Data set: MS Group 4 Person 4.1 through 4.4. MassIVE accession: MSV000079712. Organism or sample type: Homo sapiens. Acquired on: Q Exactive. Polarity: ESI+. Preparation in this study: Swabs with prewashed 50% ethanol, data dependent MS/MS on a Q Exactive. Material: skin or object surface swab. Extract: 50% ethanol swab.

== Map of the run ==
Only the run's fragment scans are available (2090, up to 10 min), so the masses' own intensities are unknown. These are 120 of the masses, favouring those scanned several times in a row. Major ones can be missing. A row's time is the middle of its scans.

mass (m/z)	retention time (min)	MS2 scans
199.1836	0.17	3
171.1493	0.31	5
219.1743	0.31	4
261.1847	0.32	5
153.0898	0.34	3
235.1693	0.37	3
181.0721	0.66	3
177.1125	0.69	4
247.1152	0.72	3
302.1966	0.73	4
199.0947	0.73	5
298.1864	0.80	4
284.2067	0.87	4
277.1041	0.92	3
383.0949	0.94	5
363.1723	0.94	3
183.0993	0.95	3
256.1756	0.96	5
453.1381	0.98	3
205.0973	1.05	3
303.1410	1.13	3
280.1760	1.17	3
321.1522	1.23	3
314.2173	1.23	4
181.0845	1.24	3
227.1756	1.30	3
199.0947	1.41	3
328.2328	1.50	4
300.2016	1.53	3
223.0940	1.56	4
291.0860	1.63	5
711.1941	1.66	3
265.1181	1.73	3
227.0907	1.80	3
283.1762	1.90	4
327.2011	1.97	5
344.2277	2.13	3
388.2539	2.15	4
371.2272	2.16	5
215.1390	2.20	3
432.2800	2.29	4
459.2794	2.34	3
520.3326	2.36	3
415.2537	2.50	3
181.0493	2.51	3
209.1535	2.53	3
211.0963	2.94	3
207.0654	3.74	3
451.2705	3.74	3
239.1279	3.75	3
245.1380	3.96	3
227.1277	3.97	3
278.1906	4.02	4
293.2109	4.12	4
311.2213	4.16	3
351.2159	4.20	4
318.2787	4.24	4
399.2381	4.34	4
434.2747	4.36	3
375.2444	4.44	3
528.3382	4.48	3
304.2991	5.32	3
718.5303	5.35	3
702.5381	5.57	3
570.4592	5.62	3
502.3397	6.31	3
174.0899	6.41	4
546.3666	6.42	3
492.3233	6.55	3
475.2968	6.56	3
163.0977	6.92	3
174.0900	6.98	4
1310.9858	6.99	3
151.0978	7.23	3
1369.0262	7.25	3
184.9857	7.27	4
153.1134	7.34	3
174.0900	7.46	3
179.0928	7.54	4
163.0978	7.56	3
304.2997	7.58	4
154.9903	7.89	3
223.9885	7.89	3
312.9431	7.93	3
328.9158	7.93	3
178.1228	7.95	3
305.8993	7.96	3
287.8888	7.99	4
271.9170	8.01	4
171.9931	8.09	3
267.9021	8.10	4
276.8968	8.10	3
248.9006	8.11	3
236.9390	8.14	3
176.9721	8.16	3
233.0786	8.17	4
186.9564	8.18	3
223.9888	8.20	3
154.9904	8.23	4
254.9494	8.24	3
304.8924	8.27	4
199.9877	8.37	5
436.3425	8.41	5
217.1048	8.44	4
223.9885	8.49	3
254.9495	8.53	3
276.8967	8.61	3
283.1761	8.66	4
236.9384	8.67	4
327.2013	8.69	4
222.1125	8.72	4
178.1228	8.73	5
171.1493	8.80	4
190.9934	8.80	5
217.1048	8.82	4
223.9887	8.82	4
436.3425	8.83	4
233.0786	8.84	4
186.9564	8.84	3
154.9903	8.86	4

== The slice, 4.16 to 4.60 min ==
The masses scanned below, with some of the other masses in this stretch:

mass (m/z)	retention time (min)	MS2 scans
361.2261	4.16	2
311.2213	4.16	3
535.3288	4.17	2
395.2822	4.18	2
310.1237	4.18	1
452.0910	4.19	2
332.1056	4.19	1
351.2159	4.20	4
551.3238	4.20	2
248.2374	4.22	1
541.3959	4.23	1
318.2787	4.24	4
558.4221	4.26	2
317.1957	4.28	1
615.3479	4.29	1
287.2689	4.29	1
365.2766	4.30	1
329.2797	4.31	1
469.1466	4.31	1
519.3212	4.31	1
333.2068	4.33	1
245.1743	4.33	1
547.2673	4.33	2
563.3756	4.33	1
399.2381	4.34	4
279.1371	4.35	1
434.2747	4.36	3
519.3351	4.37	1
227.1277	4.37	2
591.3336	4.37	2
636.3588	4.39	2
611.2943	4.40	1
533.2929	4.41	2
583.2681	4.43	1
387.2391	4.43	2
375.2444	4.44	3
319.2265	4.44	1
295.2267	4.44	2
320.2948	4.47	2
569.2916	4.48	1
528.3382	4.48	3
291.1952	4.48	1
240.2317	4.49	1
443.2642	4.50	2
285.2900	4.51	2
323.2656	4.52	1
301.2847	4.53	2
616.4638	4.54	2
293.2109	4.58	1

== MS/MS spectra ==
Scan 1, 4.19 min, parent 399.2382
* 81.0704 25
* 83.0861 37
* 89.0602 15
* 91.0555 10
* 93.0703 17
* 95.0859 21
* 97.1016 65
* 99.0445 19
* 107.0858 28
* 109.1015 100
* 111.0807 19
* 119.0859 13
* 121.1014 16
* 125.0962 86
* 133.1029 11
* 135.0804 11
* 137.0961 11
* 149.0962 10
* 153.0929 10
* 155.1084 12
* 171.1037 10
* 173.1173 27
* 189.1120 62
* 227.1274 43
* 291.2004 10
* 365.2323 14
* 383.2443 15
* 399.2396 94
C21H35O7+; most likely C21H34O7 as [M+H]+. No structure assigned. (p = 0.71).
Fragment ions: 399.2396 C21H35O7+ precursor | 227.1274 C12H19O4+ | 189.1120 C9H17O4+ | 173.1173 C9H17O3+ | 149.0962 C10H13O+ | 137.0961 C9H13O+ | 135.0804 C9H11O+ | 125.0962 C8H13O+ | 121.1014 C9H13+ | 119.0859 C9H11+ | 111.0807 C7H11O+ | 109.1015 C8H13+ | 107.0858 C8H11+ | 99.0445 C5H7O2+ | 97.1016 C7H13+ | 95.0859 C7H11+ | 93.0703 C7H9+ | 89.0602 C4H9O2+ | 83.0861 C6H11+ | 81.0704 C6H9+

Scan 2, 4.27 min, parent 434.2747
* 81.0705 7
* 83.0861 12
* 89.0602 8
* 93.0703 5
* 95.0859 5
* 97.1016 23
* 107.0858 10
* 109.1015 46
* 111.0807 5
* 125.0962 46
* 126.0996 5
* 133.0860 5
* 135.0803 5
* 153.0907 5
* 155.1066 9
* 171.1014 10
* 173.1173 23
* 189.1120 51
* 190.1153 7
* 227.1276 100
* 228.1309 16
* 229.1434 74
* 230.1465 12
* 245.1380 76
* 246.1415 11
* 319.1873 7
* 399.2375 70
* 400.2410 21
C21H40NO8+; most likely C21H36O8 as [M+NH4]+. No structure assigned. (p = 0.99).
Fragment ions: 399.2375 C21H35O7+ (H2O + NH3 lost) | 245.1380 C12H21O5+ | 229.1434 C12H21O4+ | 227.1276 C12H19O4+ | 189.1120 C9H17O4+ | 173.1173 C9H17O3+ | 171.1014 C9H15O3+ | 155.1066 C9H15O2+ | 153.0907 C9H13O2+ | 135.0803 C9H11O+ | 125.0962 C8H13O+ | 111.0807 C7H11O+ | 109.1015 C8H13+ | 107.0858 C8H11+ | 97.1016 C7H13+ | 95.0859 C7H11+ | 93.0703 C7H9+ | 89.0602 C4H9O2+ | 83.0861 C6H11+ | 81.0705 C6H9+

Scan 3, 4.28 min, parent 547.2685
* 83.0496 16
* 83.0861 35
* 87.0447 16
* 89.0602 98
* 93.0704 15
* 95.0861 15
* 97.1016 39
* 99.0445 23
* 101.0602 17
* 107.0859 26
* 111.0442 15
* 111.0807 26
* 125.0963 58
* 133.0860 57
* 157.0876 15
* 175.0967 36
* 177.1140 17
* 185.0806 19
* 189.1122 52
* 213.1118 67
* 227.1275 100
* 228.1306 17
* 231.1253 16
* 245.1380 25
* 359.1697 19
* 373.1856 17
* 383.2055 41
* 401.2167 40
Fragments with one fitting formula: 125.0963 C8H13O+, 111.0807 C7H11O+, 111.0442 C6H7O2+, 107.0859 C8H11+, 101.0602 C5H9O2+, 99.0445 C5H7O2+, 97.1016 C7H13+, 95.0861 C7H11+, 93.0704 C7H9+, 89.0602 C4H9O2+, 87.0447 C4H7O2+, 83.0861 C6H11+, 83.0496 C5H7O+. Often a marker: 89.0602 (polyethylene glycol unit); isomers are possible.

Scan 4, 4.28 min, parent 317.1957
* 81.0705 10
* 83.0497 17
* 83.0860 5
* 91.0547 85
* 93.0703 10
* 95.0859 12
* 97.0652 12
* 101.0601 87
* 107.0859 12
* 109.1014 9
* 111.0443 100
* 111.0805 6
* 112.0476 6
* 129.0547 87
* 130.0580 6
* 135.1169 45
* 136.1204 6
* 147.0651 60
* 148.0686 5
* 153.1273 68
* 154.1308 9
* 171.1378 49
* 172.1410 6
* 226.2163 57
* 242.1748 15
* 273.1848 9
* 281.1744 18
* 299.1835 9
C16H29O6+; most likely C16H28O6 as [M+H]+. No structure assigned. (p = 0.95).
Fragment ions: 281.1744 C16H25O4+ (2 H2O lost) | 171.1378 C10H19O2+ | 153.1273 C10H17O+ | 147.0651 C6H11O4+ | 135.1169 C10H15+ | 129.0547 C6H9O3+ | 111.0805 C7H11O+ | 111.0443 C6H7O2+ | 109.1014 C8H13+ | 107.0859 C8H11+ | 101.0601 C5H9O2+ | 97.0652 C6H9O+ | 95.0859 C7H11+ | 93.0703 C7H9+ | 91.0547 C7H7+ | 83.0860 C6H11+ | 83.0497 C5H7O+ | 81.0705 C6H9+

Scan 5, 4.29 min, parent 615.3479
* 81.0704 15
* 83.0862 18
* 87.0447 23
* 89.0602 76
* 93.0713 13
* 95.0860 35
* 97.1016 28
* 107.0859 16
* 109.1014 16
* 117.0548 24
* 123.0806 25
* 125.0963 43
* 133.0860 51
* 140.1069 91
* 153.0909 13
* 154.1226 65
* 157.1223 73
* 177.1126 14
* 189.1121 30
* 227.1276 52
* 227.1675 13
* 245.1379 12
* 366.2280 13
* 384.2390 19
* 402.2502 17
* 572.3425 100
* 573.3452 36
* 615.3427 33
Ranked ion formulas (unconfirmed): C30H51N2O11+ 0.22. Mass differences fit HNCO to 572.3425. Fragments with one fitting formula: 157.1223 C9H17O2+, 125.0963 C8H13O+, 123.0806 C8H11O+, 117.0548 C5H9O3+, 109.1014 C8H13+, 107.0859 C8H11+, 97.1016 C7H13+, 95.0860 C7H11+, 89.0602 C4H9O2+, 87.0447 C4H7O2+, 83.0862 C6H11+, 81.0704 C6H9+. Often a marker: 89.0602 (polyethylene glycol unit); isomers are possible.

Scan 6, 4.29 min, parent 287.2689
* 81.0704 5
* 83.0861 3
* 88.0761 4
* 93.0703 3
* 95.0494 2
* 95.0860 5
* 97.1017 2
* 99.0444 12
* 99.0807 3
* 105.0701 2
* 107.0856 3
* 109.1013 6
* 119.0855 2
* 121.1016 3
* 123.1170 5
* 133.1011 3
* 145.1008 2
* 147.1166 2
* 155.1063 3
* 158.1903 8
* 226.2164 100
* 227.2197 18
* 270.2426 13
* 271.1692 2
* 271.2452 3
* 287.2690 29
C16H35N2O2+; most likely C16H34N2O2 as [M+H]+. No structure assigned. (p = 0.96).
Possible structures for C16H34N2O2 [M+H]+ (probability): N-[2-(2-hydroxyethylamino)ethyl]dodecanamide, CCCCCCCCCCCC(=O)NCCNCCO (0.24) | other (0.76)
Fragment ions: 287.2690 C16H35N2O2+ precursor | 270.2426 C16H32NO2+ (NH3 lost) | 226.2164 C14H28NO+ (C2H7NO lost) | 158.1903 C10H24N+ | 123.1170 C9H15+ | 109.1013 C8H13+ | 99.0444 C5H7O2+ | 95.0860 C7H11+ | 88.0761 C4H10NO+ | 81.0704 C6H9+

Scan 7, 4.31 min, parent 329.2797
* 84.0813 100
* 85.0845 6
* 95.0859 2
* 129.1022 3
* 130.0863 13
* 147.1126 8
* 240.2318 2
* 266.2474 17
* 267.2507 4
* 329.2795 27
[M+H]+ of Lauroyl Lysine (C18H36N2O3); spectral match. CCCCCCCCCCCC(=O)NCCCCC(N)C(=O)O Alternative with the same formula: Lys-C12:0.
Fragment ions: 329.2795 C18H37N2O3+ precursor | 266.2474 C17H32NO+ (CH5NO2 lost) | 147.1126 C6H15N2O2+ | 130.0863 C6H12NO2+ | 129.1022 C6H13N2O+ | 84.0813 C5H10N+

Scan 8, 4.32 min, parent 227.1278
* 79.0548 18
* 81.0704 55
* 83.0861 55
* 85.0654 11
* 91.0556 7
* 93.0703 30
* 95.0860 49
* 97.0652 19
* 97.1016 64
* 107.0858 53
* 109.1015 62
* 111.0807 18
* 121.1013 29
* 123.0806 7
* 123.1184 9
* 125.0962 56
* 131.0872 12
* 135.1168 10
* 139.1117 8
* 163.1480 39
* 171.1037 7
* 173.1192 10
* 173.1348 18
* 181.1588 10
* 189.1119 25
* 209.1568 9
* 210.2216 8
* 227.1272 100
C12H19O4+; most likely C12H18O4 as [M+H]+. No structure assigned. (p = 0.80).
Possible structures for C12H18O4 [M+H]+ (probability): C#CCOC(=O)CCCCCCCC(=O)O (in silico) (0.09) | bis(prop-2-enyl) hexanedioate, C=CCOC(=O)CCCCC(=O)OCC=C (0.07) | other (0.84)
Fragment ions: 227.1272 C12H19O4+ precursor | 189.1119 C9H17O4+ (C3H2 lost) | 139.1117 C9H15O+ (C3H4O3 lost) | 135.1168 C10H15+ (C2H4O4 lost) | 125.0962 C8H13O+ | 123.0806 C8H11O+ | 121.1013 C9H13+ | 111.0807 C7H11O+ | 109.1015 C8H13+ | 107.0858 C8H11+ | 97.1016 C7H13+ | 97.0652 C6H9O+ | 95.0860 C7H11+ | 93.0703 C7H9+ | 85.0654 C5H9O+ | 83.0861 C6H11+ | 81.0704 C6H9+ | 79.0548 C6H7+

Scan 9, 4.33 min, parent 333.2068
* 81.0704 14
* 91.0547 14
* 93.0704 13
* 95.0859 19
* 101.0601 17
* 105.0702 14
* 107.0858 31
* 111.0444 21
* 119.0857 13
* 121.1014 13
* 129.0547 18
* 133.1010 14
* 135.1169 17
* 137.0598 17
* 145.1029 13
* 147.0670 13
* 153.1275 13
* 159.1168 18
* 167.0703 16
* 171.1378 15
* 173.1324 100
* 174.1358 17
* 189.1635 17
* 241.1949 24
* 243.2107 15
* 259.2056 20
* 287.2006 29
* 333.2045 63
Composition C20H29O4+; not identified further. (p = 1.00). Class: Prenol lipids.
Fragment ions: 333.2045 C20H29O4+ precursor | 287.2006 C19H27O2+ (CH2O2 lost) | 259.2056 C18H27O+ (C2H2O3 lost) | 243.2107 C18H27+ (C2H2O4 lost) | 241.1949 C18H25+ (C2H4O4 lost) | 189.1635 C14H21+ | 173.1324 C13H17+ | 171.1378 C10H19O2+ | 167.0703 C9H11O3+ | 159.1168 C12H15+ | 153.1275 C10H17O+ | 137.0598 C8H9O2+ | 135.1169 C10H15+ | 129.0547 C6H9O3+ | 121.1014 C9H13+ | 119.0857 C9H11+ | 111.0444 C6H7O2+ | 107.0858 C8H11+ | 105.0702 C8H9+ | 101.0601 C5H9O2+ | 95.0859 C7H11+ | 93.0704 C7H9+ | 91.0547 C7H7+ | 81.0704 C6H9+

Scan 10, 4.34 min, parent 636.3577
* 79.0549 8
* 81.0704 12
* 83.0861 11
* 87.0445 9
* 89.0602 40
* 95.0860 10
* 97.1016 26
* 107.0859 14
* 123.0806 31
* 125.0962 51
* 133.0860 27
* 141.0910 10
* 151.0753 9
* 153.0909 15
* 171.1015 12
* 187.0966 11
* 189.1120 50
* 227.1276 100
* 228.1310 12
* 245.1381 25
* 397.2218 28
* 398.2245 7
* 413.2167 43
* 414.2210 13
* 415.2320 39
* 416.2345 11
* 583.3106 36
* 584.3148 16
C30H54NO13+; most likely C30H50O13 as [M+NH4]+. No structure assigned. (p = 0.95).
Fragment ions: 583.3106 C30H47O11+ (2 H2O + NH3 lost) | 415.2320 C21H35O8+ | 413.2167 C21H33O8+ | 397.2218 C21H33O7+ | 245.1381 C12H21O5+ | 227.1276 C12H19O4+ | 189.1120 C9H17O4+ | 187.0966 C9H15O4+ | 171.1015 C9H15O3+ | 153.0909 C9H13O2+ | 151.0753 C9H11O2+ | 141.0910 C8H13O2+ | 125.0962 C8H13O+ | 123.0806 C8H11O+ | 107.0859 C8H11+ | 97.1016 C7H13+ | 95.0860 C7H11+ | 89.0602 C4H9O2+ | 87.0445 C4H7O2+ | 83.0861 C6H11+ | 81.0704 C6H9+ | 79.0549 C6H7+

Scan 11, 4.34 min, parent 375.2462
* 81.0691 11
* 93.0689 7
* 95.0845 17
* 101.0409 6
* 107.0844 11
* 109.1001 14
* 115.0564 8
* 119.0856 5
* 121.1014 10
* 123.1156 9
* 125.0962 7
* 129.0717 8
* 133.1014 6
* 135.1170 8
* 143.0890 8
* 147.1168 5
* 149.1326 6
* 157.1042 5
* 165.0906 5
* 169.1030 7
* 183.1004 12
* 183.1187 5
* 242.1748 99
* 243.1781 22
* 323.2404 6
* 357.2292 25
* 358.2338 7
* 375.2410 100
Fragments with one fitting formula: 149.1326 C11H17+, 147.1168 C11H15+, 135.1170 C10H15+, 125.0962 C8H13O+, 121.1014 C9H13+, 119.0856 C9H11+, 81.0691 C6H9+.

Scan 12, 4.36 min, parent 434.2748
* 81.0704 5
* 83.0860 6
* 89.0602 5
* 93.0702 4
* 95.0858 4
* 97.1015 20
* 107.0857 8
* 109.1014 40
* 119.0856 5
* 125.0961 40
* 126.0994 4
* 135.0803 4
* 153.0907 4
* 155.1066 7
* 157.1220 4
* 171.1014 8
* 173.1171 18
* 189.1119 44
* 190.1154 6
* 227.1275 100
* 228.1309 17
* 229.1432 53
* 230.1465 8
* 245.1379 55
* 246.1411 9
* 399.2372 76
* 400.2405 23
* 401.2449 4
C21H40NO8+; most likely C21H36O8 as [M+NH4]+. No structure assigned. (p = 0.99).
Fragment ions: 399.2372 C21H35O7+ (H2O + NH3 lost) | 245.1379 C12H21O5+ | 229.1432 C12H21O4+ | 227.1275 C12H19O4+ | 189.1119 C9H17O4+ | 173.1171 C9H17O3+ | 171.1014 C9H15O3+ | 155.1066 C9H15O2+ | 153.0907 C9H13O2+ | 135.0803 C9H11O+ | 125.0961 C8H13O+ | 119.0856 C9H11+ | 109.1014 C8H13+ | 107.0857 C8H11+ | 97.1015 C7H13+ | 95.0858 C7H11+ | 89.0602 C4H9O2+ | 83.0860 C6H11+ | 81.0704 C6H9+

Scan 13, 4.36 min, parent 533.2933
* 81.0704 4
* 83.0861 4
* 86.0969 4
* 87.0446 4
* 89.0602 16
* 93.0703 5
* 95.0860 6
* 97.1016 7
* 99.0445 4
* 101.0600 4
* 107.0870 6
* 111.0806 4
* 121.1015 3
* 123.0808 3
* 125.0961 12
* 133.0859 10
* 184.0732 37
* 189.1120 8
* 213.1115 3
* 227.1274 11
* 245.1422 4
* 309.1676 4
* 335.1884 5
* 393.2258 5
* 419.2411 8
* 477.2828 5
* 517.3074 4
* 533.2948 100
Fragments with one fitting formula: 125.0961 C8H13O+, 123.0808 C8H11O+, 121.1015 C9H13+, 111.0806 C7H11O+, 101.0600 C5H9O2+, 99.0445 C5H7O2+, 97.1016 C7H13+, 95.0860 C7H11+, 93.0703 C7H9+, 89.0602 C4H9O2+, 87.0446 C4H7O2+, 86.0969 C5H12N+, 83.0861 C6H11+, 81.0704 C6H9+. Often a marker: 89.0602 (polyethylene glycol unit); isomers are possible.

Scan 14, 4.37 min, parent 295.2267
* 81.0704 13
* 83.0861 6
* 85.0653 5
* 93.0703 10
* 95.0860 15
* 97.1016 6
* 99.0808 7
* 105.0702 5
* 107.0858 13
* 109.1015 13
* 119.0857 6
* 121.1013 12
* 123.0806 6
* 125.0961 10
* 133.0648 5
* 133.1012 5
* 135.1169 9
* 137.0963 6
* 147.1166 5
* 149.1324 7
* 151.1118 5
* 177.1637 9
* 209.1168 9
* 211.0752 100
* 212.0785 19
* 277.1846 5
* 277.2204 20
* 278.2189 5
C18H31O3+; most likely C18H30O3 as [M+H]+. No structure assigned. Much of the strong signal is not assigned to this ion.

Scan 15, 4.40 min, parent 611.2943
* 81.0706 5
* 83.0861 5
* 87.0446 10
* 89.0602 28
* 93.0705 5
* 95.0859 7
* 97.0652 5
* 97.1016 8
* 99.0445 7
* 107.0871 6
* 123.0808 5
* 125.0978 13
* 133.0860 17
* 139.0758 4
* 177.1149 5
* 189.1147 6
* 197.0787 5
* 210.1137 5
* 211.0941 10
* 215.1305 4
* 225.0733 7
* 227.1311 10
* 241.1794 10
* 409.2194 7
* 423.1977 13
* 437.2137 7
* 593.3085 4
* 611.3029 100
Fragments with one fitting formula: 123.0808 C8H11O+, 99.0445 C5H7O2+, 97.1016 C7H13+, 97.0652 C6H9O+, 95.0859 C7H11+, 93.0705 C7H9+, 89.0602 C4H9O2+, 87.0446 C4H7O2+, 83.0861 C6H11+, 81.0706 C6H9+. Often a marker: 89.0602 (polyethylene glycol unit); isomers are possible.

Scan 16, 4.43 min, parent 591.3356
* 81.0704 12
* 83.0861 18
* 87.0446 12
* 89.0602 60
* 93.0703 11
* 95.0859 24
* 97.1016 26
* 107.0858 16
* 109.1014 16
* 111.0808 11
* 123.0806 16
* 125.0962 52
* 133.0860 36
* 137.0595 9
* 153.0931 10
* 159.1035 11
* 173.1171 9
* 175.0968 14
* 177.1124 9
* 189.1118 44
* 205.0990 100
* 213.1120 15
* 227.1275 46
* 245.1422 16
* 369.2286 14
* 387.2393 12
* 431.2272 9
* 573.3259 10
Fragments with one fitting formula: 125.0962 C8H13O+, 123.0806 C8H11O+, 111.0808 C7H11O+, 109.1014 C8H13+, 107.0858 C8H11+, 97.1016 C7H13+, 95.0859 C7H11+, 93.0703 C7H9+, 89.0602 C4H9O2+, 87.0446 C4H7O2+, 83.0861 C6H11+, 81.0704 C6H9+. Often a marker: 89.0602 (polyethylene glycol unit); isomers are possible.

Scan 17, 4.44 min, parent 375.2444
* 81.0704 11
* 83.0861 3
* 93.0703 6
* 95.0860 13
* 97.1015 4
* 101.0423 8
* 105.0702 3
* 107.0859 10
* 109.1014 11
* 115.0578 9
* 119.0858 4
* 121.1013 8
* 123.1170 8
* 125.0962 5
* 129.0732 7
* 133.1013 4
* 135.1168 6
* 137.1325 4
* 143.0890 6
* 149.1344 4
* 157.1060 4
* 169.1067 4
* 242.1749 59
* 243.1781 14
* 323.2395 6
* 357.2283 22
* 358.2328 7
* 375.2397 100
Fragments with one fitting formula: 137.1325 C10H17+, 135.1168 C10H15+, 125.0962 C8H13O+, 123.1170 C9H15+, 121.1013 C9H13+, 119.0858 C9H11+, 109.1014 C8H13+, 107.0859 C8H11+, 105.0702 C8H9+, 97.1015 C7H13+, 95.0860 C7H11+, 93.0703 C7H9+, 83.0861 C6H11+, 81.0704 C6H9+.

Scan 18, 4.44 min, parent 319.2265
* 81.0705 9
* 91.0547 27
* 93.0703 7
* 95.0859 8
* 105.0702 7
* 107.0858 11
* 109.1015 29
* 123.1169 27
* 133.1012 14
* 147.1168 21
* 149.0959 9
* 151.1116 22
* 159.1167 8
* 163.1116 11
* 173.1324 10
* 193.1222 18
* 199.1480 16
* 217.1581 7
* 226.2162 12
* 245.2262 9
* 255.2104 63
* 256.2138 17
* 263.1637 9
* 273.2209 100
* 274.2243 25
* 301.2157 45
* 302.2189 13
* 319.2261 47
Composition C20H31O3+; not identified further. (p = 1.00).
Fragment ions: 319.2261 C20H31O3+ precursor | 301.2157 C20H29O2+ (H2O lost) | 273.2209 C19H29O+ (CH2O2 lost) | 263.1637 C16H23O3+ (C4H8 lost) | 255.2104 C19H27+ (CH2O2 + H2O lost) | 245.2262 C18H29+ (C2H2O3 lost) | 217.1581 C15H21O+ | 199.1480 C15H19+ | 193.1222 C12H17O2+ | 173.1324 C13H17+ | 163.1116 C11H15O+ | 159.1167 C12H15+ | 151.1116 C10H15O+ | 149.0959 C10H13O+ | 147.1168 C11H15+ | 123.1169 C9H15+ | 109.1015 C8H13+ | 107.0858 C8H11+ | 105.0702 C8H9+ | 95.0859 C7H11+ | 93.0703 C7H9+ | 91.0547 C7H7+ | 81.0705 C6H9+

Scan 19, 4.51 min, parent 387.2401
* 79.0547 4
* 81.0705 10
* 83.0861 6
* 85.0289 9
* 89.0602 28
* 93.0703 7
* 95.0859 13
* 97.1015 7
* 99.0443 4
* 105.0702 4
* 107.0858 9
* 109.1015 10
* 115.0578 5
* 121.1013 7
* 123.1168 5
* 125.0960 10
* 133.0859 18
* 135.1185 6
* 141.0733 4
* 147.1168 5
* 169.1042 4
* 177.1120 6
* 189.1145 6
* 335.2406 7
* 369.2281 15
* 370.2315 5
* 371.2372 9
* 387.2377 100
Fragments with one fitting formula: 147.1168 C11H15+, 123.1168 C9H15+, 121.1013 C9H13+, 109.1015 C8H13+, 107.0858 C8H11+, 105.0702 C8H9+, 99.0443 C5H7O2+, 97.1015 C7H13+, 95.0859 C7H11+, 93.0703 C7H9+, 89.0602 C4H9O2+, 85.0289 C4H5O2+, 83.0861 C6H11+, 81.0705 C6H9+, 79.0547 C6H7+. Often a marker: 89.0602 (polyethylene glycol unit); isomers are possible.

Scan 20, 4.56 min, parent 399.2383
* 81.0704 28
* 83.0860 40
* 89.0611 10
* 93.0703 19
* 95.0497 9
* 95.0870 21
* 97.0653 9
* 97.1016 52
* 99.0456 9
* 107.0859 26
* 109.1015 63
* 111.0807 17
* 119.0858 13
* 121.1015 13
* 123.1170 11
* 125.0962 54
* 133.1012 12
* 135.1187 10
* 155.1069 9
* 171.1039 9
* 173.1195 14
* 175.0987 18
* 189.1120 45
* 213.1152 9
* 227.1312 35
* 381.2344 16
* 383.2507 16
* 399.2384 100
This mass peaks at the same time as that of scan 2, and together they fit one molecule, C21H36O8, as [M+NH4]+ there and [M+H-H2O]+ here. That would make the ion C21H35O7+.
Fragment ions: 399.2384 C21H35O7+ precursor | 189.1120 C9H17O4+ | 155.1069 C9H15O2+ | 125.0962 C8H13O+ | 123.1170 C9H15+ | 121.1015 C9H13+ | 119.0858 C9H11+ | 111.0807 C7H11O+ | 109.1015 C8H13+ | 107.0859 C8H11+ | 97.1016 C7H13+ | 97.0653 C6H9O+ | 95.0497 C6H7O+ | 93.0703 C7H9+ | 83.0860 C6H11+ | 81.0704 C6H9+

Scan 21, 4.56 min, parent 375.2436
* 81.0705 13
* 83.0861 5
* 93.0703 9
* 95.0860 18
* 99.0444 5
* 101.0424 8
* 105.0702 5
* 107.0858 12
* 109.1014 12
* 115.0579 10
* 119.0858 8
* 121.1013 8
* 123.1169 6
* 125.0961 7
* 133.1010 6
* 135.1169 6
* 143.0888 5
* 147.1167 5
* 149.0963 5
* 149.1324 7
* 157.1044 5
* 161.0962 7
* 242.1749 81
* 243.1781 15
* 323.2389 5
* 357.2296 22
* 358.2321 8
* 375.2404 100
Ranked ion formulas (unconfirmed): C17H35N4O3S+ 0.23. Fragments with one fitting formula: 149.1324 C11H17+, 149.0963 C10H13O+, 147.1167 C11H15+, 135.1169 C10H15+, 125.0961 C8H13O+, 123.1169 C9H15+, 121.1013 C9H13+, 119.0858 C9H11+, 109.1014 C8H13+, 107.0858 C8H11+, 105.0702 C8H9+, 99.0444 C5H7O2+, 95.0860 C7H11+, 93.0703 C7H9+, 83.0861 C6H11+, 81.0705 C6H9+.

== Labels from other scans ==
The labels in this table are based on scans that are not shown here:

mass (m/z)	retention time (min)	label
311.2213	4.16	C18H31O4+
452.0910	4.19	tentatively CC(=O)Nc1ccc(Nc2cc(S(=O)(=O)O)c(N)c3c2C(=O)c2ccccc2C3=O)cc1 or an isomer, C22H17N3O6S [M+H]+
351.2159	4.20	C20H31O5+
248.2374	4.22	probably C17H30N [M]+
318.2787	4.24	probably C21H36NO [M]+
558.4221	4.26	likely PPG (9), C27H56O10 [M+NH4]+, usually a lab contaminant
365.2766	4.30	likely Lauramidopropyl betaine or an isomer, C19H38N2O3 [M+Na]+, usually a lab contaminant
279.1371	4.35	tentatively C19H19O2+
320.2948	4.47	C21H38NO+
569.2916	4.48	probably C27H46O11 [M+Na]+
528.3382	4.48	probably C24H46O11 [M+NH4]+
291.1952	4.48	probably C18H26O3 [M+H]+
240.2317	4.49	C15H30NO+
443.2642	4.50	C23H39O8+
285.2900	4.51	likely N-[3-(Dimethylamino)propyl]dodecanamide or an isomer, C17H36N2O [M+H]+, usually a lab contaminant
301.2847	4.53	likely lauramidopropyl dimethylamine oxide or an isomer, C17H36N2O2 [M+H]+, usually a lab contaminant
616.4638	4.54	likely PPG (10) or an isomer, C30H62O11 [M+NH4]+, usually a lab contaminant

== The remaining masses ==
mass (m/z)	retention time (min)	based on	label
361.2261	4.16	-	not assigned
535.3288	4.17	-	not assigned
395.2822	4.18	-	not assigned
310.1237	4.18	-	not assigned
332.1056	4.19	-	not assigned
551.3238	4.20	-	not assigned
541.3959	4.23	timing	probably [M+H]+ of the molecule that gives 558.4221 (likely PPG (9)), usually a lab contaminant
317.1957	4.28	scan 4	probably C16H28O6 [M+H]+
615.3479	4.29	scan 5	not assigned
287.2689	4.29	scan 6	probably C16H34N2O2 [M+H]+
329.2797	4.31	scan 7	putatively Lauroyl Lysine or an isomer, C18H36N2O3 [M+H]+
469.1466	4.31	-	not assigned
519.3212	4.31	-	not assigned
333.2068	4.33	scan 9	C20H29O4+
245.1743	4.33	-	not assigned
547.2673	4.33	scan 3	not assigned
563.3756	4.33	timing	probably [M+Na]+ of the molecule that gives 558.4221 (likely PPG (9)), usually a lab contaminant
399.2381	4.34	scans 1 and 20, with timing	probably [M+H-H2O]+ of the molecule that gives 434.2747 (C21H36O8)
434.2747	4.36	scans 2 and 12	probably C21H36O8 [M+NH4]+
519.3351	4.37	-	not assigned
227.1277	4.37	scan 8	probably C12H18O4 [M+H]+
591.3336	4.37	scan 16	not assigned
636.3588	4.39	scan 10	probably C30H50O13 [M+NH4]+
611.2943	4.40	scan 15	not assigned
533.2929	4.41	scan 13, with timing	probably [M+Na]+ of the molecule that gives 528.3382 (C24H46O11)
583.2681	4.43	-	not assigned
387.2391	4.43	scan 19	not assigned
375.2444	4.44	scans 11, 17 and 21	not assigned
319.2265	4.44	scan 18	C20H31O3+
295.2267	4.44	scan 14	probably C18H30O3 [M+H]+ (the spectrum may be mixed)
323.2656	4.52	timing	probably [M+Na]+ of the molecule that gives 301.2847 (likely lauramidopropyl dimethylamine oxide or an isomer), usually a lab contaminant
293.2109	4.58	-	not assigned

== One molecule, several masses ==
- At 4.26 min, 3 masses probably come from one molecule, likely PPG (9) (C27H56O10), usually a lab contaminant: 558.4221 [M+NH4]+, 541.3959 [M+H]+ and 563.3756 [M+Na]+.
- At 4.36 min, 2 masses probably come from one molecule, C21H36O8: 434.2747 [M+NH4]+ and 399.2381 [M+H-H2O]+.
- At 4.48 min, 2 masses probably come from one molecule, C24H46O11: 528.3382 [M+NH4]+ and 533.2929 [M+Na]+.
- At 4.53 min, 2 masses probably come from one molecule, likely lauramidopropyl dimethylamine oxide or an isomer (C17H36N2O2), usually a lab contaminant: 301.2847 [M+H]+ and 323.2656 [M+Na]+.